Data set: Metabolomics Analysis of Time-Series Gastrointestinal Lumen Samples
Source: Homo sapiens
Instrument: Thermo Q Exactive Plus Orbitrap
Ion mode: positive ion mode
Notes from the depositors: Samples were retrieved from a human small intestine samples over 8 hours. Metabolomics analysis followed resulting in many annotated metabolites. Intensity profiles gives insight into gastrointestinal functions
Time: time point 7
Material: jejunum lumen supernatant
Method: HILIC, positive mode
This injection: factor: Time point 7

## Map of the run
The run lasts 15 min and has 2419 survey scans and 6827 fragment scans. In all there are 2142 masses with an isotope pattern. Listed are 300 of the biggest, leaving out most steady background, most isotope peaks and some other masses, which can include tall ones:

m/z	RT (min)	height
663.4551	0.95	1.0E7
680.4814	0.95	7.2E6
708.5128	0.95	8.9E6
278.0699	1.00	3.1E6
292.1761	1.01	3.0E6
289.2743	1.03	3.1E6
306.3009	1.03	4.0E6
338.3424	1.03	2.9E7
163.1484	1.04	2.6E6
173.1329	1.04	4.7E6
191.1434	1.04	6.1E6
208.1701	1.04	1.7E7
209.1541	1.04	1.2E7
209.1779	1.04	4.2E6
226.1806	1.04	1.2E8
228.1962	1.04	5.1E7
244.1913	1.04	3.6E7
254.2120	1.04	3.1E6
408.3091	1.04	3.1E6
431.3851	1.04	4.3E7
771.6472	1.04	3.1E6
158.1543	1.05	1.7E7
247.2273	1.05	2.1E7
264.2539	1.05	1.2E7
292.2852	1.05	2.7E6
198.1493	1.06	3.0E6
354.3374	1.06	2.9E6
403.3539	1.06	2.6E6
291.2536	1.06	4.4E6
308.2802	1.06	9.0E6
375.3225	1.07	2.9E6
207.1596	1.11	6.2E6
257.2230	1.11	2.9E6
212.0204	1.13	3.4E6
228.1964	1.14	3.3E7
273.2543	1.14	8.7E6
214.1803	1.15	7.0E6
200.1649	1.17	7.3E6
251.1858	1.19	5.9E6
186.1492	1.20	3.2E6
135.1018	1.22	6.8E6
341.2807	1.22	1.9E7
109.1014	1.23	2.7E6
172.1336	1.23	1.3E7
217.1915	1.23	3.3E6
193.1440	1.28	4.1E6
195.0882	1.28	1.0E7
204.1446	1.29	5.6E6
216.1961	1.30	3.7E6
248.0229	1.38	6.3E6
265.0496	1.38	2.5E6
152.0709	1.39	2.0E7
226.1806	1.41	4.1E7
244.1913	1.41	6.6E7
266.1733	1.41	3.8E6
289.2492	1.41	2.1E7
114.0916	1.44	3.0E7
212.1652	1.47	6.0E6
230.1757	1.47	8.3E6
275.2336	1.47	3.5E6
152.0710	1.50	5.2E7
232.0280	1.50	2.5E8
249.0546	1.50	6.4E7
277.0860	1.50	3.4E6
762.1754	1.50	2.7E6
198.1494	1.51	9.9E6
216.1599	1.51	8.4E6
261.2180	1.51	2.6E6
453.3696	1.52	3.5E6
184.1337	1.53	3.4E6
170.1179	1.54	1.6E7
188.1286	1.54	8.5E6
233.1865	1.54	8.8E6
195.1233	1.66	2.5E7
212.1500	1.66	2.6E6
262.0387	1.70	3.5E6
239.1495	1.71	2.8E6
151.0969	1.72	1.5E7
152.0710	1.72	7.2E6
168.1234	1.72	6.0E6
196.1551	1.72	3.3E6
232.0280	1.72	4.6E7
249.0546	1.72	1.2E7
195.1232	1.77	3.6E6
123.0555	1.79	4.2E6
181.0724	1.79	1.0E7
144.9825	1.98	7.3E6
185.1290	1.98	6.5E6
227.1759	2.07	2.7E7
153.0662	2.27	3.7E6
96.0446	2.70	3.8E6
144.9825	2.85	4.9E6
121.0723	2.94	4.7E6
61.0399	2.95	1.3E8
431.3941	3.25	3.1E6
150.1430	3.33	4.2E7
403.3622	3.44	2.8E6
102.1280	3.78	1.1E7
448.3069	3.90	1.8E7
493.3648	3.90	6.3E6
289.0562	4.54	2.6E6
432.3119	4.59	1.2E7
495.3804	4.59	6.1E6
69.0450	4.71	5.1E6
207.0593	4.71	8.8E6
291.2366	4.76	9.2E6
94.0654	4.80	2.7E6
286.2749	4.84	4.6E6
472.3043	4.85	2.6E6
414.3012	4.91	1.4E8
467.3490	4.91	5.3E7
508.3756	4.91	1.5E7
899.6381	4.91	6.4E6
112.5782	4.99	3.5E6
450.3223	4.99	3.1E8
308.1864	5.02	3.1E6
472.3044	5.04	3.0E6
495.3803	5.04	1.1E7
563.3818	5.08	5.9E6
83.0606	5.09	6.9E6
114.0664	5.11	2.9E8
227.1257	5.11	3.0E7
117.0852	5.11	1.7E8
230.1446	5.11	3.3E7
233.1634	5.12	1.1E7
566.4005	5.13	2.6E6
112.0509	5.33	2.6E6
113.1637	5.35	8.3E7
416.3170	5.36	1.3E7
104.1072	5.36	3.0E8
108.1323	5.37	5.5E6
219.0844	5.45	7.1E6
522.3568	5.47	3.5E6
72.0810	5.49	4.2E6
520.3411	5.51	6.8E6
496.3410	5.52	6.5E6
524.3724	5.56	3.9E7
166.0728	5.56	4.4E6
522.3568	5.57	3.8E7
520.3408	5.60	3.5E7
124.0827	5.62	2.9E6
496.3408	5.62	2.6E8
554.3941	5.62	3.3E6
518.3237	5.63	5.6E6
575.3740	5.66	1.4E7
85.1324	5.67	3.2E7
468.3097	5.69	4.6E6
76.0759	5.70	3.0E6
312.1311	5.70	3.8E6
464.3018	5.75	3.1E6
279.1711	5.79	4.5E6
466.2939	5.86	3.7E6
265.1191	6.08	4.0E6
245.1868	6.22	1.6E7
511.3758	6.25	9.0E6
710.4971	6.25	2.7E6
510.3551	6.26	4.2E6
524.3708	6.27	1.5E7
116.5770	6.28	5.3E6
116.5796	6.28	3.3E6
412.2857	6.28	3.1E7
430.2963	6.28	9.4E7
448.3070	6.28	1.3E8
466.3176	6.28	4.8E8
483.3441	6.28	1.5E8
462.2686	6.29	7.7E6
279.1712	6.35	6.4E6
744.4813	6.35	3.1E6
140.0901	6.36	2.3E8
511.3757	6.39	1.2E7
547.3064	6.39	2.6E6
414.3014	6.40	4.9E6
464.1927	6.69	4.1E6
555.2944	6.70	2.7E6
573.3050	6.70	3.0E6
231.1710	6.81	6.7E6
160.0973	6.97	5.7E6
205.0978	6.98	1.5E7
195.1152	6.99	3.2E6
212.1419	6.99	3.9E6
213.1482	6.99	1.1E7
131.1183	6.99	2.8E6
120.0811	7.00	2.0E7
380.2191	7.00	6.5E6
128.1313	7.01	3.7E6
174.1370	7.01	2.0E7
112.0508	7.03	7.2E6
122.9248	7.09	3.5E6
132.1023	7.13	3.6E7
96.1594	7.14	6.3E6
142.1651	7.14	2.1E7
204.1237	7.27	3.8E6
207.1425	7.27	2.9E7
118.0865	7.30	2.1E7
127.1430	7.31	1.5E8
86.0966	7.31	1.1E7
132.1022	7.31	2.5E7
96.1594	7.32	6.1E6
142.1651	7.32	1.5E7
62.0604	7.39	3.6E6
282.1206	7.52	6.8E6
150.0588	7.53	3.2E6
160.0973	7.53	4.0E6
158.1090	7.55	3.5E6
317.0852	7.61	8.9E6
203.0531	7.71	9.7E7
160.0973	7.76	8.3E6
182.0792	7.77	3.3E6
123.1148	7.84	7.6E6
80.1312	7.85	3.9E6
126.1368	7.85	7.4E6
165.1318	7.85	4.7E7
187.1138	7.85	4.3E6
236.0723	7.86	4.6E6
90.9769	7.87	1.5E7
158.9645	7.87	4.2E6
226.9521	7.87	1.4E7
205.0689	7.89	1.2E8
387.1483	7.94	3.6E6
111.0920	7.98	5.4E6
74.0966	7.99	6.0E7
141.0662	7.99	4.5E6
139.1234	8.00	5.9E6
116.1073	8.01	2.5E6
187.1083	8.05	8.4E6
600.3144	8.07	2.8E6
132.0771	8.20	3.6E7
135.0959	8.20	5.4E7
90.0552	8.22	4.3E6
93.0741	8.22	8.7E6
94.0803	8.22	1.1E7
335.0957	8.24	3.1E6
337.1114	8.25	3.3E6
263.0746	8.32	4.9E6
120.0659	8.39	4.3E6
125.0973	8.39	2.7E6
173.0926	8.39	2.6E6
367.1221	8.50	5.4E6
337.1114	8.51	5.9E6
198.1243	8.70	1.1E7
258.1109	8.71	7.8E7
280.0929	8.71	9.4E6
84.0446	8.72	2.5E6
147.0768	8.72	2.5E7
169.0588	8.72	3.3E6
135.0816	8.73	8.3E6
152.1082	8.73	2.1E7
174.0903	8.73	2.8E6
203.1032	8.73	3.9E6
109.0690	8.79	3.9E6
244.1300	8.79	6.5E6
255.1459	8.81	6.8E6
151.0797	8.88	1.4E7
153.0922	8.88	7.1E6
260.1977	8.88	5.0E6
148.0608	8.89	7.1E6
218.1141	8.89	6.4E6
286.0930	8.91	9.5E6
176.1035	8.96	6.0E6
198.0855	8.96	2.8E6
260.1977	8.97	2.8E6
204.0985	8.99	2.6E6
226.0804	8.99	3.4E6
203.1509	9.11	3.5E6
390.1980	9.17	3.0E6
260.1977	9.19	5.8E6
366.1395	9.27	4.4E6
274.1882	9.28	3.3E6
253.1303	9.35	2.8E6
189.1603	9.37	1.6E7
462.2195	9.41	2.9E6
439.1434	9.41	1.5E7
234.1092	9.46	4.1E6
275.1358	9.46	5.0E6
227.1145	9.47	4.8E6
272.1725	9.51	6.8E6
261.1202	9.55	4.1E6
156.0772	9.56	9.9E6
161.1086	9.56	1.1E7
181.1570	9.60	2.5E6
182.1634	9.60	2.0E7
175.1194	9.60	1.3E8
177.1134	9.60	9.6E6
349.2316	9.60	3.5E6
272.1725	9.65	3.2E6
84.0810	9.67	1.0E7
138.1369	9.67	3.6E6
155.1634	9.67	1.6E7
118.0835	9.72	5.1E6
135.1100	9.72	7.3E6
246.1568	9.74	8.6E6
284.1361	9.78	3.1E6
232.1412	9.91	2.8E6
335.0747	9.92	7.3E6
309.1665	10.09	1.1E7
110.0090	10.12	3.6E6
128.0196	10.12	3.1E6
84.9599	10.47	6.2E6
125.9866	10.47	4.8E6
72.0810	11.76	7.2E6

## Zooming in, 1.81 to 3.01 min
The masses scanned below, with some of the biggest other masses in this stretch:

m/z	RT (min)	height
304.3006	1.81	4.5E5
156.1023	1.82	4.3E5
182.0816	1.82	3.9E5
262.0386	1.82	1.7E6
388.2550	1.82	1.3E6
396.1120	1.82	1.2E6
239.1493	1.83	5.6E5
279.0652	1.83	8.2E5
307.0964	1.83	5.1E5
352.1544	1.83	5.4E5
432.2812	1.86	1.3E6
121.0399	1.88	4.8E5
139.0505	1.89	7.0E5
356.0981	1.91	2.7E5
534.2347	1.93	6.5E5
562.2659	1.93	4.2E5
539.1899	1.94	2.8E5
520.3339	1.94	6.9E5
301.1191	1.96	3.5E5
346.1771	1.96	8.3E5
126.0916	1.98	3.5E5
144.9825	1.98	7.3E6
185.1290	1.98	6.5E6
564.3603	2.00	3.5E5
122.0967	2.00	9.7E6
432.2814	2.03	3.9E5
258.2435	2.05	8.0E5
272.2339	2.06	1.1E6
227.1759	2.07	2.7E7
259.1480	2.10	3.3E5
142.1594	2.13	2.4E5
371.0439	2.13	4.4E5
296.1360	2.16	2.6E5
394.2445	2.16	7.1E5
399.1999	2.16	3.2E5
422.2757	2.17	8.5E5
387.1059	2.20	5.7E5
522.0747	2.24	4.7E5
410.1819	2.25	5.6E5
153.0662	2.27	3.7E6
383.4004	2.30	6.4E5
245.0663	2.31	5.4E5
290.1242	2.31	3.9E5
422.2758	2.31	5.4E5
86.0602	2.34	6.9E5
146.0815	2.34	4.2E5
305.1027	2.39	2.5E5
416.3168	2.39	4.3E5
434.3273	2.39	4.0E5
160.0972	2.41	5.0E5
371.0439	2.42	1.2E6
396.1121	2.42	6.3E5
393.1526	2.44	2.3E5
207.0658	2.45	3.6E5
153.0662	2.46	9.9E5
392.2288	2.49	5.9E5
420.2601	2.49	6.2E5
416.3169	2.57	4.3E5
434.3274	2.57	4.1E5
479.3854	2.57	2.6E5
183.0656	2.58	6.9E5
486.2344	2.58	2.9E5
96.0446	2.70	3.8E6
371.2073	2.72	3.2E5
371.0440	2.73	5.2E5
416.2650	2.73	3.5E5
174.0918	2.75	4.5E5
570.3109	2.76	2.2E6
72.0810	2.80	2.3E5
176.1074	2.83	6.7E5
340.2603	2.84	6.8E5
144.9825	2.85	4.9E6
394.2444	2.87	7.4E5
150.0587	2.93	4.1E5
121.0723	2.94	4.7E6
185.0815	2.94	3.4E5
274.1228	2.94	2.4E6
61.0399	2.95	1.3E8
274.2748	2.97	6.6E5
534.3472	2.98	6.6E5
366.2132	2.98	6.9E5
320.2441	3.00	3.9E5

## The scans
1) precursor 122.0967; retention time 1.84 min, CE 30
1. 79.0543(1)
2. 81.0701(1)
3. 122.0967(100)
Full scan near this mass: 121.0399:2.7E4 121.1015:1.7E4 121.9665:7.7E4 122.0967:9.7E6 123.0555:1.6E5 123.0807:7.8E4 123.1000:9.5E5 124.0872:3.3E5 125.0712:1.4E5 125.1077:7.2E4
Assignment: Ion formula C8H12N+; adduct and structure open. A better scan would help confirm this. (p = 0.98).
Peak assignments: 122.0967: C8H12N+ precursor; 81.0701: C6H9+; 79.0543: C6H7+

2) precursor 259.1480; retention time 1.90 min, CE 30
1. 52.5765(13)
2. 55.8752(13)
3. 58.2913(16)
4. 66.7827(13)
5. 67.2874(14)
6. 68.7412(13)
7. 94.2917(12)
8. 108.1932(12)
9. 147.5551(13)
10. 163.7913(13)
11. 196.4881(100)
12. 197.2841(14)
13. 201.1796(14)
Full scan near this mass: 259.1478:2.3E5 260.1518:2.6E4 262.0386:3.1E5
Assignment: Ion formula probably C12H23N2O2S+. A better scan would help confirm this. Much of the strong signal is not assigned to this ion.

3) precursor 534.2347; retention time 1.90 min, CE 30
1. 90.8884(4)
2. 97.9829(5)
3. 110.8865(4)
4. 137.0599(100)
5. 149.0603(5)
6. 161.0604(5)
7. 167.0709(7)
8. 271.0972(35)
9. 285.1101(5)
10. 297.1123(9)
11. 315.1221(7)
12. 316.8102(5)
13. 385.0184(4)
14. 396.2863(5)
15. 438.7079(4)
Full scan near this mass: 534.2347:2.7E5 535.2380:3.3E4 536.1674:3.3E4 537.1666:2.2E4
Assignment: C27H36NO10+; most likely C27H32O10 as [M+NH4]+. No structure assigned. (p = 0.95). Class: Dibenzylbutane lignans.
Ranked candidates for C27H32O10 [M+NH4]+: COc1cc(C(O)C(CO)Oc2ccc(C(O)C(CO)c3ccc(O)c(OC)c3)cc2OC)ccc1O, p=0.44; COc1cc(C(O)C(CO)Oc2ccc(C(O)C(CO)Oc3ccccc3OC)cc2OC)ccc1O, p=0.06; none of these, p=0.50
Peak assignments: 297.1123: C18H17O4+; 271.0972: C16H15O4+; 167.0709: C9H11O3+; 161.0604: C10H9O2+; 149.0603: C9H9O2+; 137.0599: C8H9O2+

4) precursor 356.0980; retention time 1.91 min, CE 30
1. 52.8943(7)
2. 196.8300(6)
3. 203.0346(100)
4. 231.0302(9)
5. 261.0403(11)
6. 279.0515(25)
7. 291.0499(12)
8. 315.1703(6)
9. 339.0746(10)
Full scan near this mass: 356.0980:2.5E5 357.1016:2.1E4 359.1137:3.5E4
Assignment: Candidate ion formulas, none certain: C15H18NO9+ 0.60. If C15H18NO9+: fragments: 291.0499 C14H11O7+, 279.0515 C13H11O7+, 261.0403 C13H9O6+, 231.0302 C12H7O5+, 203.0346 C11H7O4+.

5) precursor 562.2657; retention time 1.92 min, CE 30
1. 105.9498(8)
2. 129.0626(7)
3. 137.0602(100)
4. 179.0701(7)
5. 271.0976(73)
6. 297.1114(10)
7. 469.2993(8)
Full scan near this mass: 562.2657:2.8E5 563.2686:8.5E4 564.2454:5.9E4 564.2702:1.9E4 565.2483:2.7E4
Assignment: C29H40NO10+; most likely C29H36O10 as [M+NH4]+. No structure assigned. (p = 0.81).
Ranked candidates for C29H36O10 [M+NH4]+: CCOC(c1ccc(OC(CO)C(O)c2ccc(O)c(OC)c2)c(OC)c1)C(CO)c1ccc(O)c(OC)c1, p=0.12; COc1cc(CC(CO)C(CO)Cc2ccc(OC(CO)C(O)c3ccc(O)c(O)c3)c(OC)c2)ccc1O, p=0.06; none of these, p=0.82
Peak assignments: 271.0976: C16H15O4+; 179.0701: C10H11O3+; 137.0602: C8H9O2+

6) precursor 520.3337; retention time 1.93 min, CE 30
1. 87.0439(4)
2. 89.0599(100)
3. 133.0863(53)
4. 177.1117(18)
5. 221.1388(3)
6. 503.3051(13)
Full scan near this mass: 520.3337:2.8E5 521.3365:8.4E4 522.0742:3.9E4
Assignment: undecaethylene glycol, C22H46O12, [M+NH4]+, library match (level 2). SMILES OCCOCCOCCOCCOCCOCCOCCOCCOCCOCCOCCO No standard was run, so an isomer is possible. Belongs to Organooxygen compounds.
Peak assignments: 221.1388: C10H21O5+ from *CCOCCOCCOCCOCCO; 177.1117: C8H17O4+ from *CCOCCOCCOCCO; 133.0863: C6H13O3+ from *CCOCCOCCO; 89.0599: C4H9O2+ from *CCOCCO; 87.0439: C4H7O2+

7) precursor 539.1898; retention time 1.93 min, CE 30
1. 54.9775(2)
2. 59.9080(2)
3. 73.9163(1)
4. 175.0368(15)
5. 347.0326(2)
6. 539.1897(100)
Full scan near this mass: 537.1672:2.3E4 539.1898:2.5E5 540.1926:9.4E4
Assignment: Appears at about the same time as scan 3, and together they fit one molecule, C27H32O10, as [M+NH4]+ there and [M+Na]+ here. Tentatively COc1cc(C(O)C(CO)Oc2ccc(C(O)C(CO)c3ccc(O)c(OC)c3)cc2OC)ccc1O or a related isomer (C27H32O10, [M+Na]+). (p = 0.52). Class: Dibenzylbutane lignans. This ion alone may not settle the call.
Peak assignments: 539.1897: C27H32NaO10+ precursor; 175.0368: C8H8NaO3+

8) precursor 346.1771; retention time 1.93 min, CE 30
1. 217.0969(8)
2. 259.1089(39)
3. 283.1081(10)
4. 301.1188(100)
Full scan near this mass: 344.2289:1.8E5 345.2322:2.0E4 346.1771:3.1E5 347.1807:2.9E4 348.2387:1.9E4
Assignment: Ion formula probably C18H24N3O4+. (p = 0.79).
Peak assignments: 301.1188: C16H17N2O4+; 283.1081: C16H15N2O3+; 259.1089: C14H15N2O3+; 217.0969: C12H13N2O2+

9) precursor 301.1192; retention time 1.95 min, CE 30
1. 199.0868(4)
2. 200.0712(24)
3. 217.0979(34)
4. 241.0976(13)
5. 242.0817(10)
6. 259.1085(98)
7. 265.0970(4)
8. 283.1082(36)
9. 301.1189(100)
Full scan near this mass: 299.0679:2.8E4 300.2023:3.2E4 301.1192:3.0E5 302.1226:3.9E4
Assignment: Ion formula C16H17N2O4+; adduct and structure open. (p = 1.00). Class: Benzene and substituted derivatives.
Peak assignments: 301.1189: C16H17N2O4+ precursor; 283.1082: C16H15N2O3+; 259.1085: C14H15N2O3+; 242.0817: C14H12NO3+; 241.0976: C14H13N2O2+; 217.0979: C12H13N2O2+; 200.0712: C12H10NO2+

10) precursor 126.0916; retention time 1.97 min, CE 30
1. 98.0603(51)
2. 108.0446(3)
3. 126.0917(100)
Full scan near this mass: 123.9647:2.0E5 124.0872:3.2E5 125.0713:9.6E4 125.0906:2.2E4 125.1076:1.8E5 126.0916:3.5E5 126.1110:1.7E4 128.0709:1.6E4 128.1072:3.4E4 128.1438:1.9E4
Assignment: Ion formula C7H12NO+; adduct and structure open. May be an in-source fragment. (p = 0.99).
Peak assignments: 126.0917: C7H12NO+ precursor; 98.0603: C5H8NO+

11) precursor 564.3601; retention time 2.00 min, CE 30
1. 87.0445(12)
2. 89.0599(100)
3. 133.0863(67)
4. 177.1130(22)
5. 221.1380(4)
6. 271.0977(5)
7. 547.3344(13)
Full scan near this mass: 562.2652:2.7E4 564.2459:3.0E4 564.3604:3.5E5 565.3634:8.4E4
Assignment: Tentative: dodecaethylene glycol (C24H50O13, [M+NH4]+), C(COCCOCCOCCOCCOCCO)OCCOCCOCCOCCOCCOCCO, or a close isomer. Class: Organooxygen compounds.
Peak assignments: 547.3344: C24H51O13+; 221.1380: C10H21O5+; 177.1130: C8H17O4+; 133.0863: C6H13O3+; 89.0599: C4H9O2+; 87.0445: C4H7O2+

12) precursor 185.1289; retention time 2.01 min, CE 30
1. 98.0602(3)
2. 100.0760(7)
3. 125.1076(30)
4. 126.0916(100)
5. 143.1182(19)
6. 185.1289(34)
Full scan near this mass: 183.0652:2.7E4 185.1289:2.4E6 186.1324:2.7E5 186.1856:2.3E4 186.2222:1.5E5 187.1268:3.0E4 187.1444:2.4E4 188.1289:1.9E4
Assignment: Ion formula C9H17N2O2+; adduct and structure open. (p = 1.00). Class: Pyrrolidines.
Peak assignments: 185.1289: C9H17N2O2+ precursor; 143.1182: C7H15N2O+; 126.0916: C7H12NO+; 125.1076: C7H13N2+; 100.0760: C5H10NO+

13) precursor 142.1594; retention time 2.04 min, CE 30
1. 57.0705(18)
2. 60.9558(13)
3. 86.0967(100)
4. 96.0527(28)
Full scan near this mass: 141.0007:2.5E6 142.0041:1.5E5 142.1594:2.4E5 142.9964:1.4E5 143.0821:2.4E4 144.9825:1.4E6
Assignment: Ion formula C9H20N+; adduct and structure open. (p = 0.99).
Peak assignments: 86.0967: C5H12N+; 57.0705: C4H9+

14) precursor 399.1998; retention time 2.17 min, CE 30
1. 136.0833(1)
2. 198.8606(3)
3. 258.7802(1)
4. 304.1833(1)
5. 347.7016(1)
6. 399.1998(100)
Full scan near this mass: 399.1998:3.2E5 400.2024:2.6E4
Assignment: Ion formula C18H32NaO8+; adduct and structure open. This ion alone may not settle the call.

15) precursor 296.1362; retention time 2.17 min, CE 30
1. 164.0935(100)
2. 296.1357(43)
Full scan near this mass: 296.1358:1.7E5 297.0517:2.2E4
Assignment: Tentatively N6,N6-Dimethyladenosine, CN(C)c1ncnc2c1ncn2C1OC(CO)C(O)C1O or a related isomer (C12H17N5O4, [M+H]+). (p = 0.52). Class: Purine nucleosides.
Ranked candidates for C12H17N5O4 [M+H]+: N6,N6-Dimethyladenosine, CN(C)c1ncnc2c1ncn2C1OC(CO)C(O)C1O, p=0.47; n6-ethyladenosine, CCNc1ncnc2c1ncn2C1OC(CO)C(O)C1O, p=0.06; none of these, p=0.47
Peak assignments: 296.1357: C12H18N5O4+ precursor; 164.0935: C7H10N5+

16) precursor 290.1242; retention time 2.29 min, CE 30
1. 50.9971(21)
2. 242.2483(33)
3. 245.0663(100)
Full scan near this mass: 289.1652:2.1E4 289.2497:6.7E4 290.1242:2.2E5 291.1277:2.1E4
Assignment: Ion formula probably C12H20NO7+. (p = 0.77).
Peak assignments: 245.0663: C10H13O7+

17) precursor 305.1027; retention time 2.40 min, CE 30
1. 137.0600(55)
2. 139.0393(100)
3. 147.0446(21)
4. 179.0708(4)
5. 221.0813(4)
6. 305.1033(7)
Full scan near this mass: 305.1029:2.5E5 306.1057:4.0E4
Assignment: [M+H]+ of C16H16O6; best candidate, uncertain: Symplocosidin, COc1cc(C2Oc3cc(O)cc(O)c3CC2O)ccc1O. (p = 0.57). Class: Flavonoids.
Ranked candidates for C16H16O6 [M+H]+: Symplocosidin, COc1cc(C2Oc3cc(O)cc(O)c3CC2O)ccc1O, p=0.57; 4'-O-Methylcatechin, COc1ccc(C2Oc3cc(O)cc(O)c3CC2O)cc1O, p=0.10; none of these, p=0.33
Peak assignments: 305.1033: C16H17O6+ precursor; 179.0708: C10H11O3+; 147.0446: C9H7O2+; 139.0393: C7H7O3+; 137.0600: C8H9O2+

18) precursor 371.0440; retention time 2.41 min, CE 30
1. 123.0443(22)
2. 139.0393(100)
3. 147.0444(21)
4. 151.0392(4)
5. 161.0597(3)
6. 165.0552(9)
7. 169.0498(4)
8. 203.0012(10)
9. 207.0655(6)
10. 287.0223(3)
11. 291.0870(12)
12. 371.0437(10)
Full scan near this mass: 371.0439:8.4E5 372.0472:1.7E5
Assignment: C15H15O9S+; most likely C15H14O9S as [M+H]+. No structure assigned. (p = 1.00). Class: Flavonoids.
Ranked candidates for C15H14O9S [M+H]+: Catechin 3'-sulfate, O=S(=O)(O)Oc1cc(C2Oc3cc(O)cc(O)c3CC2O)ccc1O, p=0.06; Catechin 4'-sulfate, O=S(=O)(O)Oc1ccc(C2Oc3cc(O)cc(O)c3CC2O)cc1O, p=0.04; none of these, p=0.90
Peak assignments: 371.0437: C15H15O9S+ precursor; 291.0870: C15H15O6+; 207.0655: C11H11O4+; 203.0012: C7H7O5S+; 169.0498: C8H9O4+; 165.0552: C9H9O3+; 147.0444: C9H7O2+; 139.0393: C7H7O3+; 123.0443: C7H7O2+

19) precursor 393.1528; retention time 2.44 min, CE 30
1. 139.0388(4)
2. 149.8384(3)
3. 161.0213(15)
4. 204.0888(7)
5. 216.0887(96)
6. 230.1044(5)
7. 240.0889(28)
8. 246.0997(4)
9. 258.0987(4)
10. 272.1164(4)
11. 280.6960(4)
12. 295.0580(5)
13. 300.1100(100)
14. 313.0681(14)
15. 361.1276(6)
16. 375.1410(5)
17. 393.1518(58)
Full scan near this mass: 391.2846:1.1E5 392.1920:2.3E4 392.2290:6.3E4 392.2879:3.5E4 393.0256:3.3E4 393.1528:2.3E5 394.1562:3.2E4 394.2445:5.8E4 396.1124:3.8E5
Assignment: [M+H]+ of C16H20N6O6; best candidate, uncertain: COC(=O)NC(C(=O)OC)C(O)Cc1c(C)nc2n(C)c3nc[nH]c3c(=O)n12. (p = 0.65). Class: Carboxylic acids and derivatives.
Ranked candidates for C16H20N6O6 [M+H]+: COC(=O)NC(C(=O)OC)C(O)Cc1c(C)nc2n(C)c3nc[nH]c3c(=O)n12, p=0.65; COC(=O)NC(CC(O)c1c(C)nc2n(C)c3nc[nH]c3c(=O)n12)C(=O)OC (in silico), p=0.03; none of these, p=0.32
Peak assignments: 393.1518: C16H21N6O6+ precursor; 313.0681: C13H9N6O4+; 300.1100: C14H14N5O3+; 295.0580: C13H7N6O3+; 246.0997: C11H12N5O2+; 240.0889: C12H10N5O+; 230.1044: C11H12N5O+; 216.0887: C10H10N5O+; 204.0888: C9H10N5O+

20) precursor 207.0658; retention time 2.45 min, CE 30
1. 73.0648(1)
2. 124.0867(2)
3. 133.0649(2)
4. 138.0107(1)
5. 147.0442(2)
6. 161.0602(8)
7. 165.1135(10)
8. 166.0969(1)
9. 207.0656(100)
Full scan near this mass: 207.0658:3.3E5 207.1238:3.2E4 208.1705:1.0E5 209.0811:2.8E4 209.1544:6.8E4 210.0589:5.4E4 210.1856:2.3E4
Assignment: Ion formula probably C11H11O4+. The call may need more than this one scan.

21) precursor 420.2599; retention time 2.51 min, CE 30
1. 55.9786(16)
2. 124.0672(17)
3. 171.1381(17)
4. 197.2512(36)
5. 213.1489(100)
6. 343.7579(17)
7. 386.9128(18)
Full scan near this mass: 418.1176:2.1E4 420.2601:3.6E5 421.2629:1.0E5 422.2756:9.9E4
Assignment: Ion formula probably C20H38NO8+. A better scan would help confirm this. (p = 0.77).
Peak assignments: 213.1489: C12H21O3+; 171.1381: C10H19O2+

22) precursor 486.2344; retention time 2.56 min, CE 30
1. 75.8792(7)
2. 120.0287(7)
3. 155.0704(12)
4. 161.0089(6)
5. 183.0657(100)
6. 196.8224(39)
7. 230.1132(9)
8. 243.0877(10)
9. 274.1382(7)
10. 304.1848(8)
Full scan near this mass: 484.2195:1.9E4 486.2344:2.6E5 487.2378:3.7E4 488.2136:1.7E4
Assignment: Ion formula probably C23H36NO10+. A better scan would help confirm this. (p = 0.79).
Peak assignments: 243.0877: C11H15O6+; 183.0657: C9H11O4+; 161.0089: C5H5O6+; 155.0704: C8H11O3+

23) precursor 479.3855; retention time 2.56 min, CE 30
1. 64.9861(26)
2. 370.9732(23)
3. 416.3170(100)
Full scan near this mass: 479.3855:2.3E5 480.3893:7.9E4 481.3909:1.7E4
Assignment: C28H51N2O4+; most likely C28H47NO4 as [M+NH4]+. No structure assigned. (p = 0.76). Class: Steroids and steroid derivatives. A better scan would help confirm this.
Ranked candidates for C28H47NO4 [M+NH4]+: gamma-aminobutyrolithocholic acid, CC(CCC(=O)NCCCC(=O)O)C1CCC2C3CCC4CC(O)CCC4(C)C3CCC12C, p=0.10; CCOC1CCC2(C)C(CCC3C2CCC2(C)C(C(C)CCC(=O)NCC(=O)O)CCC32)C1 (in silico), p=0.04; Glycolithocholic acid ethyl ester, CCOC(=O)CNC(=O)CCC(C)C1CCC2C3CCC4CC(O)CCC4(C)C3CCC12C, p=0.03; none of these, p=0.83
Peak assignments: 416.3170: C26H42NO3+

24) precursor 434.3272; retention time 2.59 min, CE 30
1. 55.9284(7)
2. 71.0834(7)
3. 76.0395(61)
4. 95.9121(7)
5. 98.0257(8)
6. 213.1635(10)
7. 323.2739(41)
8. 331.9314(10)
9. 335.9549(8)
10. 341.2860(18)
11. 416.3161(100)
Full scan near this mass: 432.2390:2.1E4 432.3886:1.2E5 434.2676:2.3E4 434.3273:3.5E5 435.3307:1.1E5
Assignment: [M+H]+ of C26H43NO4, probably Glycolithocholic acid, CC(CCC(=O)NCC(=O)O)C1CCC2C3CCC4CC(O)CCC4(C)C3CCC12C. (p = 0.81). Class: Steroids and steroid derivatives.
Ranked candidates for C26H43NO4 [M+H]+: Glycolithocholic acid, CC(CCC(=O)NCC(=O)O)C1CCC2C3CCC4CC(O)CCC4(C)C3CCC12C, p=0.81; none of these, p=0.19
Peak assignments: 416.3161: C26H42NO3+; 323.2739: C24H35+; 213.1635: C16H21+; 76.0395: C2H6NO2+

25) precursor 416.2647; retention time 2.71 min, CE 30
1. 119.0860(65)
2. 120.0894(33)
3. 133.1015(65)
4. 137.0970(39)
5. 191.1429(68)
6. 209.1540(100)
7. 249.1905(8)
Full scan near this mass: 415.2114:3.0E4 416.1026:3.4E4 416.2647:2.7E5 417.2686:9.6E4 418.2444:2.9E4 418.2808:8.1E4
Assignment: Small ions: 133.1015 C10H13+, 119.0860 C9H11+.

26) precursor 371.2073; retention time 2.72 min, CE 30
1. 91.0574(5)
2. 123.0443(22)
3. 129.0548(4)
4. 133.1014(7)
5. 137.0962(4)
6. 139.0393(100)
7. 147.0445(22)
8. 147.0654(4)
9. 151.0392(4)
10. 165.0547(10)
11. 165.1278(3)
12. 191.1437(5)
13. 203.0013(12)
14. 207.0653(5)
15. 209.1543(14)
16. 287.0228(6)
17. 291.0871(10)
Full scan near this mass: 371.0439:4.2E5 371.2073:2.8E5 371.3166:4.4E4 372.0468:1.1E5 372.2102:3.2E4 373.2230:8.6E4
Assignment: C19H31O7+; most likely C19H30O7 as [M+H]+. No structure assigned. A better scan would help confirm this. (p = 0.78) The spectrum may be mixed.
Peak assignments: 209.1543: C13H21O2+; 191.1437: C13H19O+; 165.0547: C9H9O3+; 147.0654: C6H11O4+; 147.0445: C9H7O2+; 139.0393: C7H7O3+; 133.1014: C10H13+; 123.0443: C7H7O2+

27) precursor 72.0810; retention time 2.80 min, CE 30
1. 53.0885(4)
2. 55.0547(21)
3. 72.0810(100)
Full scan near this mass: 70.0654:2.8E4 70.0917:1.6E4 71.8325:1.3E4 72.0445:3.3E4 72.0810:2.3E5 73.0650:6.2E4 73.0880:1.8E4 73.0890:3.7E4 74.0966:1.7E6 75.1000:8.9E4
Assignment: Ion formula C4H10N+; adduct and structure open. A better scan would help confirm this. (p = 0.98).
Peak assignments: 72.0810: C4H10N+ precursor; 55.0547: C4H7+

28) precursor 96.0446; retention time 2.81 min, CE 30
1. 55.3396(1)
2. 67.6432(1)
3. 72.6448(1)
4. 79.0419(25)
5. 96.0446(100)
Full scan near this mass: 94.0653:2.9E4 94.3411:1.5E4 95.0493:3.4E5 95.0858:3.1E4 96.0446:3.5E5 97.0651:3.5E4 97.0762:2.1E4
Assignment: C5H6NO+; most likely C5H5NO as [M+H]+. No structure assigned. A better scan would help confirm this. (p = 0.71).
Ranked candidates for C5H5NO [M+H]+: Pyridine-N-oxide, [O-][n+]1ccccc1, p=0.29; none of these, p=0.71
Peak assignments: 96.0446: C5H6NO+ precursor; 79.0419: C5H5N+•

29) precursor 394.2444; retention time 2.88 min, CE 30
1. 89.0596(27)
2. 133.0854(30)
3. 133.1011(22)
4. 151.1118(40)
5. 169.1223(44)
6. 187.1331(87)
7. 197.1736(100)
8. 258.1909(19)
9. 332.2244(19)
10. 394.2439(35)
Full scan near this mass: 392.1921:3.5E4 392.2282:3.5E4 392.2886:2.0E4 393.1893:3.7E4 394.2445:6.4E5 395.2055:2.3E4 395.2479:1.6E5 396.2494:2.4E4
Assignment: Ion formula probably C18H36NO8+. A better scan would help confirm this. (p = 0.69).
Peak assignments: 394.2439: C18H36NO8+ precursor; 187.1331: C10H19O3+; 169.1223: C10H17O2+; 151.1118: C10H15O+; 133.1011: C10H13+; 133.0854: C6H13O3+; 89.0596: C4H9O2+

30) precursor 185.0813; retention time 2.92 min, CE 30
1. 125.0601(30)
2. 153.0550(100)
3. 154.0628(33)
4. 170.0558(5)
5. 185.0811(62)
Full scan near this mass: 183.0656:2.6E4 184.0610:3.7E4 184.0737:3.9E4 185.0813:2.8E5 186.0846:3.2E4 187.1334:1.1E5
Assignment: [M+H]+ of C9H12O4; best candidate, uncertain: 3,4,5-Trimethoxyphenol, COc1cc(O)cc(OC)c1OC. (p = 0.53). Class: Phenols.
Ranked candidates for C9H12O4 [M+H]+: 3,4,5-Trimethoxyphenol, COc1cc(O)cc(OC)c1OC, p=0.53; 2,3,5-trimethoxyphenol, COc1cc(O)c(OC)c(OC)c1, p=0.06; 2,4,5-trimethoxyphenol, COc1cc(OC)c(OC)cc1O, p=0.06; 2,4,6-Trimethoxyphenol, COc1cc(OC)c(O)c(OC)c1, p=0.05; none of these, p=0.30
Peak assignments: 185.0811: C9H13O4+ precursor; 154.0628: C8H10O3+•; 153.0550: C8H9O3+; 125.0601: C7H9O2+

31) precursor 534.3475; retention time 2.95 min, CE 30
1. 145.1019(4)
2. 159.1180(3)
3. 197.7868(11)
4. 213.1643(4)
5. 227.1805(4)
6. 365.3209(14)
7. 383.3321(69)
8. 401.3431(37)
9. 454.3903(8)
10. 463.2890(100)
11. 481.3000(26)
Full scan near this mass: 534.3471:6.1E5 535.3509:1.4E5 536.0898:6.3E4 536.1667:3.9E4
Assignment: C27H52NO7S+; most likely C27H48O7S as [M+NH4]+. No structure assigned.

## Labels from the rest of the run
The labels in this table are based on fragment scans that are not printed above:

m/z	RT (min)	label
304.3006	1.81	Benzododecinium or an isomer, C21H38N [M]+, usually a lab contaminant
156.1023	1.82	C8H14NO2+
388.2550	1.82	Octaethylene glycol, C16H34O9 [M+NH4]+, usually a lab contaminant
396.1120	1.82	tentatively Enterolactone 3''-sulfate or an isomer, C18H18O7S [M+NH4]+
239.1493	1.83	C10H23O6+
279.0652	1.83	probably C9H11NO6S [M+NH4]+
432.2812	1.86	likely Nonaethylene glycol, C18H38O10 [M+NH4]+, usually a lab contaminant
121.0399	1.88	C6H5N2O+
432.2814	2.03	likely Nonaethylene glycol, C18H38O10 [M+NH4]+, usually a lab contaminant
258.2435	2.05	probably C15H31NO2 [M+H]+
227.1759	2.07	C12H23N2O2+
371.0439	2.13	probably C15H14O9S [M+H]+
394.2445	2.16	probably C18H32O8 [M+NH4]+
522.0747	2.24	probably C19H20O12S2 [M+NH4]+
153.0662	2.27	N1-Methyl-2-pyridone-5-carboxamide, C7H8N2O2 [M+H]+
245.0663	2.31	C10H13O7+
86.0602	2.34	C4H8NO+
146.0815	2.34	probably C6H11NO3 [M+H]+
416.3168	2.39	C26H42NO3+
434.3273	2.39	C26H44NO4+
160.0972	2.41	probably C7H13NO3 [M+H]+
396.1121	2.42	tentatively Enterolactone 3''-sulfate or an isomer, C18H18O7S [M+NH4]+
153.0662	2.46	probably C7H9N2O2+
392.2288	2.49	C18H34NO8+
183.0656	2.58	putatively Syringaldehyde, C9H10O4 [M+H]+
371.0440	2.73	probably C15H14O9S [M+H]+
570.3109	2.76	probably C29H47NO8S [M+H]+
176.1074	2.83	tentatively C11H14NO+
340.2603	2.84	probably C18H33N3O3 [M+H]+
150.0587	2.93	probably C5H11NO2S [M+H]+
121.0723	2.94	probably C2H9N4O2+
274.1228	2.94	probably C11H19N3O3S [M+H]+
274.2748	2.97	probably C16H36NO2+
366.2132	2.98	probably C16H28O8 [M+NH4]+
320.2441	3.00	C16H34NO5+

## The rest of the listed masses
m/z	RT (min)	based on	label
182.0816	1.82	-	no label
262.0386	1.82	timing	probably [M+H]+ of the molecule that gives 279.0652 (C9H11NO6S)
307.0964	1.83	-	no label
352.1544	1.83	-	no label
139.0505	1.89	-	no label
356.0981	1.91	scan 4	no label
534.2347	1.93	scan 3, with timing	probably [M+NH4]+ of the molecule that gives 539.1899 (C27H32O10)
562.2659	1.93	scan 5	probably C29H36O10 [M+NH4]+
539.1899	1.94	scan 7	tentatively COc1cc(C(O)C(CO)Oc2ccc(C(O)C(CO)c3ccc(O)c(OC)c3)cc2OC)ccc1O or an isomer, C27H32O10 [M+Na]+
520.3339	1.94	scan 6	putatively undecaethylene glycol, C22H46O12 [M+NH4]+, usually a lab contaminant
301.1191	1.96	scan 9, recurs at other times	C16H17N2O4+ (perhaps background, or a peak's tail)
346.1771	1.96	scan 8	tentatively C18H24N3O4+
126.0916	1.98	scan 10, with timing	C7H12NO+, probably an in-source fragment of the molecule that gives 185.1290 (C9H17N2O2+)
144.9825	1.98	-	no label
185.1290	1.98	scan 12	C9H17N2O2+
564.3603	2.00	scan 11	tentatively dodecaethylene glycol or an isomer, C24H50O13 [M+NH4]+, usually a lab contaminant
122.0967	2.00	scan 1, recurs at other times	probably C8H12N+ (perhaps background, or a peak's tail)
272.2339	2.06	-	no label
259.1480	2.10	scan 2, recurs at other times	tentatively C12H23N2O2S+ (the spectrum may be mixed) (perhaps background, or a peak's tail)
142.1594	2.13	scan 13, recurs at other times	C9H20N+ (perhaps background, or a peak's tail)
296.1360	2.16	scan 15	tentatively N6,N6-Dimethyladenosine or an isomer, C12H17N5O4 [M+H]+
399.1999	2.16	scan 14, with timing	probably [M+Na]+ of the molecule that gives 394.2445 (C18H32O8)
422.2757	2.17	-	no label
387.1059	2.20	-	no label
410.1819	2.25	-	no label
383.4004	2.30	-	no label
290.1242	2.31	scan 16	tentatively C12H20NO7+
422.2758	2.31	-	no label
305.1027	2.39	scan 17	tentatively Symplocosidin, C16H16O6 [M+H]+
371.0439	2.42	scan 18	probably C15H14O9S [M+H]+
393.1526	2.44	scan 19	tentatively COC(=O)NC(C(=O)OC)C(O)Cc1c(C)nc2n(C)c3nc[nH]c3c(=O)n12, C16H20N6O6 [M+H]+
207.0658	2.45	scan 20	tentatively C11H11O4+
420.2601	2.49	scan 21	tentatively C20H38NO8+
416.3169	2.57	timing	probably [M+H-H2O]+ of the molecule that gives 434.3274 (likely Glycolithocholic acid)
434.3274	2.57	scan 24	likely Glycolithocholic acid, C26H43NO4 [M+H]+
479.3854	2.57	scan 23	probably C28H47NO4 [M+NH4]+
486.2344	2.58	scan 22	tentatively C23H36NO10+
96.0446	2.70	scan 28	probably C5H5NO [M+H]+
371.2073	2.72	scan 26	probably C19H30O7 [M+H]+ (the spectrum may be mixed)
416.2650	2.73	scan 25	no label
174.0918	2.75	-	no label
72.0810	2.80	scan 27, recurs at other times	probably C4H10N+ (perhaps background, or a peak's tail)
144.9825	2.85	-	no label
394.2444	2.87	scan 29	tentatively C18H36NO8+
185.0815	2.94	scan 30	tentatively 3,4,5-Trimethoxyphenol, C9H12O4 [M+H]+
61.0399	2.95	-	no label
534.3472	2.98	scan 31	probably C27H48O7S [M+NH4]+

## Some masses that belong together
- At 1.83 min, 2 masses probably come from one molecule, C9H11NO6S: 279.0652 [M+NH4]+ and 262.0386 [M+H]+.
- At 1.94 min, 2 masses probably come from one molecule, tentatively COc1cc(C(O)C(CO)Oc2ccc(C(O)C(CO)c3ccc(O)c(OC)c3)cc2OC)ccc1O or an isomer (C27H32O10): 539.1899 [M+Na]+ and 534.2347 [M+NH4]+.
- At 2.16 min, 2 masses probably come from one molecule, C18H32O8: 394.2445 [M+NH4]+ and 399.1999 [M+Na]+.
- At 2.57 min, 2 masses probably come from one molecule, likely Glycolithocholic acid (C26H43NO4): 434.3274 [M+H]+ and 416.3169 [M+H-H2O]+.